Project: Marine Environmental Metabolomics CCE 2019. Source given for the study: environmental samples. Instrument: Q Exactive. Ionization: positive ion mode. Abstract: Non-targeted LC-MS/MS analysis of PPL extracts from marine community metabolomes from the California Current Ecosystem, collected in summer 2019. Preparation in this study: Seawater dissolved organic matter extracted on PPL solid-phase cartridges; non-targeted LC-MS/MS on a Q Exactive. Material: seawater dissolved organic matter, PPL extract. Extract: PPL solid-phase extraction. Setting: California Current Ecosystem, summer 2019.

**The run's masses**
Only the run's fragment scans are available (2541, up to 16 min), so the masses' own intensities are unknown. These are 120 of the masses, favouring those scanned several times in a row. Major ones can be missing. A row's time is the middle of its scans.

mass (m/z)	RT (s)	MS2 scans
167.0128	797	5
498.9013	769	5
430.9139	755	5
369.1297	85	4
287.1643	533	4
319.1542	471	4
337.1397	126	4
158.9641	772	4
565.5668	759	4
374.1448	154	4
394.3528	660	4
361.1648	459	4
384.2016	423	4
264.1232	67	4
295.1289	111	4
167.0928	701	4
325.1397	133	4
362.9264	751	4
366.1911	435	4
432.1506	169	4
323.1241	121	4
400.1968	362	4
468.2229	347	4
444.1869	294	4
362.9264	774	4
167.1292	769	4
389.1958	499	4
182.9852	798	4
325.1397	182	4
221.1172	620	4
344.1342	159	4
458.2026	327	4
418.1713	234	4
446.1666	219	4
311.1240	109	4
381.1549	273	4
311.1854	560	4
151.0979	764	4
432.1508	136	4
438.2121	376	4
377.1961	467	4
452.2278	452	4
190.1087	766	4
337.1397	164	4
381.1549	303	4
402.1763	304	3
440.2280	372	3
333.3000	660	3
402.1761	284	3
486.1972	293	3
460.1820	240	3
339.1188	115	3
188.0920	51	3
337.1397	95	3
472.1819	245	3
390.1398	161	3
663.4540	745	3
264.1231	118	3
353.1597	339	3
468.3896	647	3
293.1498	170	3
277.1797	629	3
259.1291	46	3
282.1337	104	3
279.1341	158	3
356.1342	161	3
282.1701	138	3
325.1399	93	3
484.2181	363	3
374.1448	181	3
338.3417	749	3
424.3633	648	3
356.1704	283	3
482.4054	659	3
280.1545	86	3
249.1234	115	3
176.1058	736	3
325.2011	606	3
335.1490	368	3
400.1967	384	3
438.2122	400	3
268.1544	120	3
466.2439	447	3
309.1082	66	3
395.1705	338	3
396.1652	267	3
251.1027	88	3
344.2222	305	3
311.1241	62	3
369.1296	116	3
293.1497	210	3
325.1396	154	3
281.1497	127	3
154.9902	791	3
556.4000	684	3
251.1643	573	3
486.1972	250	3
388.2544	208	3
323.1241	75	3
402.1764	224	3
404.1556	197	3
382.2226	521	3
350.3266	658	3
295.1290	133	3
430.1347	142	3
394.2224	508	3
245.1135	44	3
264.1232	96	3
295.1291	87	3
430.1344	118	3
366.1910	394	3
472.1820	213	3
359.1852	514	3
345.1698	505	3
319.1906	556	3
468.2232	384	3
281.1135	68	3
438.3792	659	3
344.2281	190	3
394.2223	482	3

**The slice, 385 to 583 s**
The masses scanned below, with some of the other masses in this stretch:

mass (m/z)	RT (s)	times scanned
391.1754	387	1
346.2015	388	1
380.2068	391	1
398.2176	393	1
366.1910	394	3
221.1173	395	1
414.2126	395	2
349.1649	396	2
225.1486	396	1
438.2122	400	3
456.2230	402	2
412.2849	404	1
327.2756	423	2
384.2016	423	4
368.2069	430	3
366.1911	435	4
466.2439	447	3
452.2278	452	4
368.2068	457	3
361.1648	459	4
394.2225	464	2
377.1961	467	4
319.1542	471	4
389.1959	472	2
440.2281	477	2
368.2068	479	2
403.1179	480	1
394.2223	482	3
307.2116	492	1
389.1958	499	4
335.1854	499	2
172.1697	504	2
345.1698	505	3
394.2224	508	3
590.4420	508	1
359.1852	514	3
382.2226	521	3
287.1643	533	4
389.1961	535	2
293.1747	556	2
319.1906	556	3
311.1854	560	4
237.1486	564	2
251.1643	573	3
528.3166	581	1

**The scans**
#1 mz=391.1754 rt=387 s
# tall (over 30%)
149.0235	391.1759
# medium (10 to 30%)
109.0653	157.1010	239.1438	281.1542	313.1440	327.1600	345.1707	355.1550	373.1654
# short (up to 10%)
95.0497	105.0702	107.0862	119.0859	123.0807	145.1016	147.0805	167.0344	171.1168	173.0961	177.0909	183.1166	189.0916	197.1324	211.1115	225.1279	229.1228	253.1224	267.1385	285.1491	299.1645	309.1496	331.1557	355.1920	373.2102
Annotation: Composition C21H27O7+; not identified further.
Peak formulas, by exact mass:
- 95.0497: C6H7O+
- 105.0702: C8H9+
- 107.0862: C8H11+
- 109.0653: C7H9O+
- 119.0859: C9H11+
- 123.0807: C8H11O+
- 147.0805: C10H11O+
- 149.0235: C8H5O3+
- 157.1010: C12H13+
- 167.0344: C8H7O4+
- 171.1168: C13H15+
- 173.0961: C12H13O+
- 177.0909: C11H13O2+
- 183.1166: C14H15+
- 189.0916: C12H13O2+
- 197.1324: C15H17+
- 211.1115: C15H15O+
- 225.1279: C16H17O+
- 229.1228: C15H17O2+
- 239.1438: C17H19O+
- 253.1224: C17H17O2+
- 267.1385: C18H19O2+
- 281.1542: C19H21O2+
- 285.1491: C18H21O3+
- 299.1645: C19H23O3+ loss of C2H4O4
- 309.1496: C20H21O3+
- 313.1440: C19H21O4+ loss of C2H6O3
- 327.1600: C20H23O4+ loss of CH2O2 + H2O
- 331.1557: C19H23O5+ loss of C2H4O2
- 345.1707: C20H25O5+ loss of CH2O2
- 355.1550: C21H23O5+ loss of 2 H2O
- 373.1654: C21H25O6+ loss of H2O
- 391.1759: C21H27O7+ (precursor)

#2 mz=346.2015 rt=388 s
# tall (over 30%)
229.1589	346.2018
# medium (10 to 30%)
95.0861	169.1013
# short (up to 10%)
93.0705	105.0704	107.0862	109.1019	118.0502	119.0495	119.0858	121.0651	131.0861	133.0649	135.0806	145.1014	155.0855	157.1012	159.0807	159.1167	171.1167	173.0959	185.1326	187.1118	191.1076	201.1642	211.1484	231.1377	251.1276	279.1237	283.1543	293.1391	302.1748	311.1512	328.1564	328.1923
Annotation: Composition C20H28NO4+; not identified further.
Peak formulas, by exact mass:
- 95.0861: C7H11+
- 105.0704: C8H9+
- 118.0502: C4H8NO3+
- 119.0495: C8H7O+
- 133.0649: C9H9O+
- 135.0806: C9H11O+
- 155.0855: C12H11+
- 169.1013: C13H13+
- 211.1484: C16H19+
- 229.1589: C16H21O+
- 346.2018: C20H28NO4+ (precursor)

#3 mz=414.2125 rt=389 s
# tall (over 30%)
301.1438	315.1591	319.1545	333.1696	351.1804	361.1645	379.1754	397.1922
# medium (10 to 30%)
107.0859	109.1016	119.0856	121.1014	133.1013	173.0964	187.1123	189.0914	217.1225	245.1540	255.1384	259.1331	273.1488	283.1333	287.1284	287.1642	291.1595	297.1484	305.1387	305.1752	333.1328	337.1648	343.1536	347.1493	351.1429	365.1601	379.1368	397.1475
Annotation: C20H32NO8+; most likely C20H28O8 as [M+NH4]+. No structure assigned.
Peak formulas, by exact mass:
- 107.0859: C8H11+
- 109.1016: C8H13+
- 119.0856: C9H11+
- 121.1014: C9H13+
- 173.0964: C12H13O+
- 187.1123: C13H15O+
- 189.0914: C12H13O2+
- 217.1225: C14H17O2+
- 245.1540: C16H21O2+
- 255.1384: C17H19O2+
- 273.1488: C17H21O3+
- 283.1333: C18H19O3+
- 287.1284: C17H19O4+
- 287.1642: C18H23O3+
- 291.1595: C17H23O4+
- 301.1438: C18H21O4+
- 305.1387: C17H21O5+
- 305.1752: C18H25O4+
- 315.1591: C19H23O4+
- 319.1545: C18H23O5+
- 333.1696: C19H25O5+
- 337.1648: C18H25O6+ loss of C2H7NO2
- 347.1493: C19H23O6+
- 351.1804: C19H27O6+ loss of CH5NO2
- 361.1645: C20H25O6+ loss of 2 H2O + NH3
- 365.1601: C19H25O7+
- 379.1754: C20H27O7+ loss of H2O + NH3

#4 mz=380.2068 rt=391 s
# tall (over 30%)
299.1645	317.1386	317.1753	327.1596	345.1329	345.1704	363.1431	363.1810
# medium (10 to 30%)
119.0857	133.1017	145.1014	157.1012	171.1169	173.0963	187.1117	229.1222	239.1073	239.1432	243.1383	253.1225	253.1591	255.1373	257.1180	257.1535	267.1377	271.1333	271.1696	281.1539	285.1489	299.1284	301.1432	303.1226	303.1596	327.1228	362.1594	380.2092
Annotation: C20H30NO6+; most likely C20H26O6 as [M+NH4]+. No structure assigned.
Peak formulas, by exact mass:
- 119.0857: C9H11+
- 157.1012: C12H13+
- 171.1169: C13H15+
- 173.0963: C12H13O+
- 187.1117: C13H15O+
- 229.1222: C15H17O2+
- 239.1432: C17H19O+
- 243.1383: C16H19O2+
- 253.1225: C17H17O2+
- 253.1591: C18H21O+
- 257.1535: C17H21O2+
- 271.1333: C17H19O3+
- 271.1696: C18H23O2+
- 281.1539: C19H21O2+
- 285.1489: C18H21O3+
- 299.1284: C18H19O4+
- 299.1645: C19H23O3+
- 303.1226: C17H19O5+
- 303.1596: C18H23O4+ loss of C2H7NO2
- 317.1386: C18H21O5+
- 317.1753: C19H25O4+ loss of CH5NO2
- 327.1596: C20H23O4+ loss of 2 H2O + NH3
- 345.1704: C20H25O5+ loss of H2O + NH3
- 363.1810: C20H27O6+ loss of NH3
- 380.2092: C20H30NO6+ (precursor)

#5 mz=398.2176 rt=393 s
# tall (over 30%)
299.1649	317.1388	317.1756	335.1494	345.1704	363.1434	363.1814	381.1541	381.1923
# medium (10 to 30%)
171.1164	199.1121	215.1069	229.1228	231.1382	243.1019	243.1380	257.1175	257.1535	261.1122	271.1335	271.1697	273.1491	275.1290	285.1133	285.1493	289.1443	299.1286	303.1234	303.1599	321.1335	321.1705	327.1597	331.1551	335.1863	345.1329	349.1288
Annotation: C20H32NO7+; most likely C20H28O7 as [M+NH4]+. No structure assigned.
Peak formulas, by exact mass:
- 199.1121: C14H15O+
- 215.1069: C14H15O2+
- 231.1382: C15H19O2+
- 271.1335: C17H19O3+
- 271.1697: C18H23O2+
- 273.1491: C17H21O3+
- 285.1133: C17H17O4+
- 285.1493: C18H21O3+
- 289.1443: C17H21O4+
- 299.1286: C18H19O4+
- 299.1649: C19H23O3+
- 303.1234: C17H19O5+
- 303.1599: C18H23O4+
- 317.1388: C18H21O5+
- 317.1756: C19H25O4+
- 321.1335: C17H21O6+
- 321.1705: C18H25O5+ loss of C2H7NO2
- 327.1597: C20H23O4+
- 331.1551: C19H23O5+
- 335.1494: C18H23O6+
- 335.1863: C19H27O5+ loss of CH5NO2
- 345.1704: C20H25O5+ loss of 2 H2O + NH3
- 363.1814: C20H27O6+ loss of H2O + NH3
- 381.1923: C20H29O7+ loss of NH3

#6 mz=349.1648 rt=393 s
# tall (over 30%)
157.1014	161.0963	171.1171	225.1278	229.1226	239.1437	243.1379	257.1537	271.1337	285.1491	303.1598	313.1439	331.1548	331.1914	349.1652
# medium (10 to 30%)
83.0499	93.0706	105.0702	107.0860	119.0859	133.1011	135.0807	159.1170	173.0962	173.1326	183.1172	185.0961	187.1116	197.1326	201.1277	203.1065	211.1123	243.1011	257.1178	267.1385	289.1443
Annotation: Composition C19H25O6+; not identified further.
Peak formulas, by exact mass:
- 83.0499: C5H7O+
- 93.0706: C7H9+
- 105.0702: C8H9+
- 107.0860: C8H11+
- 119.0859: C9H11+
- 135.0807: C9H11O+
- 157.1014: C12H13+
- 159.1170: C12H15+
- 161.0963: C11H13O+
- 171.1171: C13H15+
- 173.0962: C12H13O+
- 173.1326: C13H17+
- 183.1172: C14H15+
- 185.0961: C13H13O+
- 187.1116: C13H15O+
- 197.1326: C15H17+
- 201.1277: C14H17O+
- 203.1065: C13H15O2+
- 211.1123: C15H15O+
- 225.1278: C16H17O+
- 229.1226: C15H17O2+
- 239.1437: C17H19O+
- 243.1379: C16H19O2+
- 257.1178: C16H17O3+ loss of C3H8O3
- 257.1537: C17H21O2+ loss of C2H4O4
- 267.1385: C18H19O2+
- 271.1337: C17H19O3+ loss of C2H6O3
- 285.1491: C18H21O3+ loss of CH2O2 + H2O
- 289.1443: C17H21O4+ loss of C2H4O2
- 303.1598: C18H23O4+ loss of CH2O2
- 313.1439: C19H21O4+ loss of 2 H2O
- 331.1548: C19H23O5+ loss of H2O
- 349.1652: C19H25O6+ (precursor)

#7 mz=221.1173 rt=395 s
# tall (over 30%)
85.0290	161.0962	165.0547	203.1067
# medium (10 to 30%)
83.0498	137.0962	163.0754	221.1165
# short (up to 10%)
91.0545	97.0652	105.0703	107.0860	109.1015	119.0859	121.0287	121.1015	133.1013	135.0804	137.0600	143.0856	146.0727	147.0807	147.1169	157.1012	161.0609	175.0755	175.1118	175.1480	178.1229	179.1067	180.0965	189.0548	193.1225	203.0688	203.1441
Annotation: Composition C13H17O3+; not identified further.
Peak formulas, by exact mass:
- 83.0498: C5H7O+
- 85.0290: C4H5O2+
- 137.0962: C9H13O+ loss of C4H4O2
- 161.0962: C11H13O+ loss of C2H4O2
- 163.0754: C10H11O2+ loss of C3H6O
- 165.0547: C9H9O3+ loss of C4H8
- 175.1118: C12H15O+ loss of CH2O2
- 203.1067: C13H15O2+ loss of H2O
- 221.1165: C13H17O3+ (precursor)

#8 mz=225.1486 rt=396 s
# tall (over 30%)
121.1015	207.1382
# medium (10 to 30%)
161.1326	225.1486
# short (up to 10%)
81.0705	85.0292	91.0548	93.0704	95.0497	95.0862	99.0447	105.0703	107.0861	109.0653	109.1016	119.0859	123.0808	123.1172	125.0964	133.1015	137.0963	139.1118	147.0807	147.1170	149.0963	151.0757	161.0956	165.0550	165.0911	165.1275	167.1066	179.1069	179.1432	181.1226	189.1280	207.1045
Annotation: C13H21O3+; most likely C13H20O3 as [M+H]+. No structure assigned.
Peak formulas, by exact mass:
- 85.0292: C4H5O2+
- 95.0862: C7H11+
- 105.0703: C8H9+
- 107.0861: C8H11+
- 119.0859: C9H11+
- 121.1015: C9H13+
- 123.0808: C8H11O+
- 123.1172: C9H15+
- 149.0963: C10H13O+ loss of C3H8O2
- 161.1326: C12H17+ loss of CH2O2 + H2O
- 165.0911: C10H13O2+ loss of C3H8O
- 179.1069: C11H15O2+ loss of C2H6O
- 179.1432: C12H19O+ loss of CH2O2
- 207.1382: C13H19O2+ loss of H2O
- 225.1486: C13H21O3+ (precursor)

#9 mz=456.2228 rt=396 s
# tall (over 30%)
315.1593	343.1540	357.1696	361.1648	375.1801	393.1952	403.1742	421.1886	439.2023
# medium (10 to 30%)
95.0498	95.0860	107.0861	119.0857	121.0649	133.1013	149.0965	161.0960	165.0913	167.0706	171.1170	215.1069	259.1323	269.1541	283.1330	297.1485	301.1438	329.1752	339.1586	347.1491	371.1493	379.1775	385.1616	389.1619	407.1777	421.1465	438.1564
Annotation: C22H34NO9+; most likely C22H30O9 as [M+NH4]+. No structure assigned.
Peak formulas, by exact mass:
- 95.0498: C6H7O+
- 95.0860: C7H11+
- 107.0861: C8H11+
- 119.0857: C9H11+
- 121.0649: C8H9O+
- 149.0965: C10H13O+
- 161.0960: C11H13O+
- 165.0913: C10H13O2+
- 167.0706: C9H11O3+
- 171.1170: C13H15+
- 215.1069: C14H15O2+
- 297.1485: C19H21O3+
- 315.1593: C19H23O4+
- 329.1752: C20H25O4+
- 343.1540: C20H23O5+
- 347.1491: C19H23O6+
- 357.1696: C21H25O5+
- 361.1648: C20H25O6+
- 371.1493: C21H23O6+
- 375.1801: C21H27O6+
- 379.1775: C20H27O7+ loss of C2H7NO2
- 389.1619: C21H25O7+
- 421.1886: C22H29O8+ loss of H2O + NH3

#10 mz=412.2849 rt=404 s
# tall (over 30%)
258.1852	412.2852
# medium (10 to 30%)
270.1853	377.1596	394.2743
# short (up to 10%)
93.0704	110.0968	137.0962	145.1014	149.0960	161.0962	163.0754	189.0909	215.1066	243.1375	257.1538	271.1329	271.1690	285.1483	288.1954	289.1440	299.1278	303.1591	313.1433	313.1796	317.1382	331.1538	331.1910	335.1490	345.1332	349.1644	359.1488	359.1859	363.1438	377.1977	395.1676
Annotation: Composition C26H38NO3+; not identified further.
Peak formulas, by exact mass:
- 93.0704: C7H9+
- 110.0968: C7H12N+
- 137.0962: C9H13O+
- 149.0960: C10H13O+
- 161.0962: C11H13O+
- 163.0754: C10H11O2+
- 189.0909: C12H13O2+
- 215.1066: C14H15O2+
- 257.1538: C17H21O2+
- 258.1852: C17H24NO+
- 270.1853: C18H24NO+
- 271.1329: C17H19O3+
- 394.2743: C26H36NO2+ loss of H2O
- 412.2852: C26H38NO3+ (precursor)

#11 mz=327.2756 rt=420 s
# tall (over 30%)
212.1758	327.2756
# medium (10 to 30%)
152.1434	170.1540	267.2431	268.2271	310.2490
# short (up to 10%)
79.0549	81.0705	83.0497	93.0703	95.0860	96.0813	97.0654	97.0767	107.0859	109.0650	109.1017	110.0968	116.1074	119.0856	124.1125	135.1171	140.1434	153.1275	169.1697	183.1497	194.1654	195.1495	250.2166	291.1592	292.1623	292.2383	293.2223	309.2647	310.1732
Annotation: C17H35N4O2+; most likely C17H34N4O2 as [M+H]+. No structure assigned.
Peak formulas, by exact mass:
- 81.0705: C6H9+
- 116.1074: C6H14NO+
- 140.1434: C9H18N+
- 152.1434: C10H18N+
- 153.1275: C10H17O+
- 170.1540: C10H20NO+
- 194.1654: C11H20N3+
- 195.1495: C11H19N2O+
- 212.1758: C11H22N3O+
- 250.2166: C16H28NO+ loss of CH7N3O
- 267.2431: C16H31N2O+ loss of CH4N2O
- 268.2271: C16H30NO2+ loss of CH5N3
- 292.2383: C17H30N3O+ loss of H2O + NH3
- 310.2490: C17H32N3O2+ loss of NH3
- 327.2756: C17H35N4O2+ (precursor)

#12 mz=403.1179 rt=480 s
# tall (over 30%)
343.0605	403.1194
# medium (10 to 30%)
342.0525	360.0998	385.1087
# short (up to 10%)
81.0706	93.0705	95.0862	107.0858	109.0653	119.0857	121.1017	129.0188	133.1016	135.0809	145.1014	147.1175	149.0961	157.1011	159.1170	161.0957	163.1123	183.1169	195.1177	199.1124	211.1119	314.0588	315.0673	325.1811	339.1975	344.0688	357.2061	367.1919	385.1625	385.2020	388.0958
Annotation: Formula only (level 4): ion C24H19O6+; adduct uncertain.
Peak formulas, by exact mass:
- 81.0706: C6H9+
- 93.0705: C7H9+
- 107.0858: C8H11+
- 109.0653: C7H9O+
- 119.0857: C9H11+
- 129.0188: C5H5O4+
- 135.0809: C9H11O+
- 157.1011: C12H13+
- 315.0673: C20H11O4+ loss of C4H8O2
- 343.0605: C21H11O5+ loss of C3H8O
- 360.0998: C22H16O5+•
- 385.1087: C24H17O5+ loss of H2O
- 403.1194: C24H19O6+ (precursor)

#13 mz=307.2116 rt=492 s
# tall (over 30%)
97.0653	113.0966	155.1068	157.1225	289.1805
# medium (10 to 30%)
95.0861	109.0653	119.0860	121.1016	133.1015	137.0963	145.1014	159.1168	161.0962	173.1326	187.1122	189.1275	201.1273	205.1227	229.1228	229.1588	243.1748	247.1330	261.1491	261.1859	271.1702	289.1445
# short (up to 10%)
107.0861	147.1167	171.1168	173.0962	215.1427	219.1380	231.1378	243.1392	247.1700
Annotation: C15H31O6+; most likely C15H30O6 as [M+H]+. No structure assigned.
Peak formulas, by exact mass:
- 95.0861: C7H11+
- 97.0653: C6H9O+
- 107.0861: C8H11+
- 109.0653: C7H9O+
- 113.0966: C7H13O+
- 119.0860: C9H11+
- 121.1016: C9H13+
- 137.0963: C9H13O+
- 147.1167: C11H15+
- 155.1068: C9H15O2+
- 157.1225: C9H17O2+
- 159.1168: C12H15+
- 161.0962: C11H13O+
- 173.1326: C13H17+
- 189.1275: C13H17O+
- 205.1227: C13H17O2+
- 219.1380: C14H19O2+
Candidates for C15H30O6 [M+H]+, with the chance of each:
- 44% 2-[2-[2-(2-hydroxyethoxy)ethoxy]ethoxy]ethyl heptanoate, CCCCCCC(=O)OCCOCCOCCOCCO
- 56% none of these

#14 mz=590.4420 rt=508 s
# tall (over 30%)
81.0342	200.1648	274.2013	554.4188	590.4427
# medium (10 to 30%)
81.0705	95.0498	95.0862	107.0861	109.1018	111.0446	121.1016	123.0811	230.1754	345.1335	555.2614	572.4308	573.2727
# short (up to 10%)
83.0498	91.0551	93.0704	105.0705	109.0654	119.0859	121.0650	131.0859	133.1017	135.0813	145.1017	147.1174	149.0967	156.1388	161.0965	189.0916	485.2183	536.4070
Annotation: Composition C35H60NO6+; not identified further.
Peak formulas, by exact mass:
- 81.0342: C5H5O+
- 81.0705: C6H9+
- 83.0498: C5H7O+
- 91.0551: C7H7+
- 93.0704: C7H9+
- 95.0498: C6H7O+
- 95.0862: C7H11+
- 105.0705: C8H9+
- 107.0861: C8H11+
- 109.0654: C7H9O+
- 109.1018: C8H13+
- 111.0446: C6H7O2+
- 119.0859: C9H11+
- 121.0650: C8H9O+
- 121.1016: C9H13+
- 123.0811: C8H11O+
- 131.0859: C10H11+
- 135.0813: C9H11O+
- 147.1174: C11H15+
- 149.0967: C10H13O+
- 156.1388: C9H18NO+
- 161.0965: C11H13O+
- 189.0916: C12H13O2+
- 200.1648: C11H22NO2+
- 230.1754: C12H24NO3+
- 274.2013: C14H28NO4+
- 536.4070: C32H56O6+•
- 572.4308: C35H58NO5+ loss of H2O
- 590.4427: C35H60NO6+ (precursor)

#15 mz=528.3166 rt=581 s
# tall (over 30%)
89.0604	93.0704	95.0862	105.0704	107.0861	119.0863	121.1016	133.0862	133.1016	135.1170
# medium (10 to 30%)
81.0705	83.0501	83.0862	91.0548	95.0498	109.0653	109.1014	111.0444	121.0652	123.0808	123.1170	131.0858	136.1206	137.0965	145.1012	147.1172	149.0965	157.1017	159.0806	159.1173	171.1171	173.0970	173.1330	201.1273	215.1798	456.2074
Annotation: C27H46NO9+; most likely C27H42O9 as [M+NH4]+. No structure assigned.
Peak formulas, by exact mass:
- 81.0705: C6H9+
- 83.0501: C5H7O+
- 83.0862: C6H11+
- 89.0604: C4H9O2+
- 91.0548: C7H7+
- 93.0704: C7H9+
- 95.0498: C6H7O+
- 95.0862: C7H11+
- 105.0704: C8H9+
- 107.0861: C8H11+
- 109.0653: C7H9O+
- 109.1014: C8H13+
- 111.0444: C6H7O2+
- 119.0863: C9H11+
- 121.0652: C8H9O+
- 121.1016: C9H13+
- 123.0808: C8H11O+
- 123.1170: C9H15+
- 131.0858: C10H11+
- 135.1170: C10H15+
- 137.0965: C9H13O+
- 147.1172: C11H15+
- 149.0965: C10H13O+
- 157.1017: C12H13+
- 159.0806: C11H11O+
- 159.1173: C12H15+
- 171.1171: C13H15+
- 173.0970: C12H13O+
- 173.1330: C13H17+
- 201.1273: C14H17O+
- 215.1798: C16H23+

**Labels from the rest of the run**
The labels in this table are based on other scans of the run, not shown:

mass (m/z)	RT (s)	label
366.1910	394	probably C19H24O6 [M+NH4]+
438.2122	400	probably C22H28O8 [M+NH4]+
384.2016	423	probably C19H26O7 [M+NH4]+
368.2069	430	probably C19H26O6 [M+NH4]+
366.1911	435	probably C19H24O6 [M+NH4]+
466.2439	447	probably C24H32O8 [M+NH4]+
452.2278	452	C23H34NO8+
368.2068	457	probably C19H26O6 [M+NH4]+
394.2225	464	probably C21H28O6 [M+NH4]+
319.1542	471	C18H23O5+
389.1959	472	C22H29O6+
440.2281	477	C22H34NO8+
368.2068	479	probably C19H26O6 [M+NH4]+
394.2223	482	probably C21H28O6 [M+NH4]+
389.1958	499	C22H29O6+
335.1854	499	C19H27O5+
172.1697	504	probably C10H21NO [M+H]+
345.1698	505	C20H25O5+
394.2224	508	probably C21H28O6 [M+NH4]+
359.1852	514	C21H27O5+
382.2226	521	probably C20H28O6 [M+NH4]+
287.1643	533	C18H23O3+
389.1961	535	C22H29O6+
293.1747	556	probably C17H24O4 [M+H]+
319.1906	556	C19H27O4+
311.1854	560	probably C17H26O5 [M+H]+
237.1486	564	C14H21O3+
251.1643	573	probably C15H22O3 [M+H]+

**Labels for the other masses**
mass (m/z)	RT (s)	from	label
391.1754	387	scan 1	C21H27O7+
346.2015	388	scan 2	C20H28NO4+
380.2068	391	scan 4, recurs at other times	probably C20H26O6 [M+NH4]+ (perhaps background, or a peak's tail)
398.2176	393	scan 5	probably C20H28O7 [M+NH4]+
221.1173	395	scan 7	C13H17O3+
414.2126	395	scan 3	probably C20H28O8 [M+NH4]+
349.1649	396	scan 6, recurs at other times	C19H25O6+ (perhaps background, or a peak's tail)
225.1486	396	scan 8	probably C13H20O3 [M+H]+
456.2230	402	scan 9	probably C22H30O9 [M+NH4]+
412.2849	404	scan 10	C26H38NO3+
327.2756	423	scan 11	probably C17H34N4O2 [M+H]+
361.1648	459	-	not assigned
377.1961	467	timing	probably [M+H]+ of the molecule that gives 394.2225 (C21H28O6)
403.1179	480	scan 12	C24H19O6+
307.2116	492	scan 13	probably C15H30O6 [M+H]+
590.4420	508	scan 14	C35H60NO6+
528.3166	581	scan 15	probably C27H42O9 [M+NH4]+

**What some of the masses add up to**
- At 464 s, 2 masses probably come from one molecule, C21H28O6: 394.2225 [M+NH4]+ and 377.1961 [M+H]+.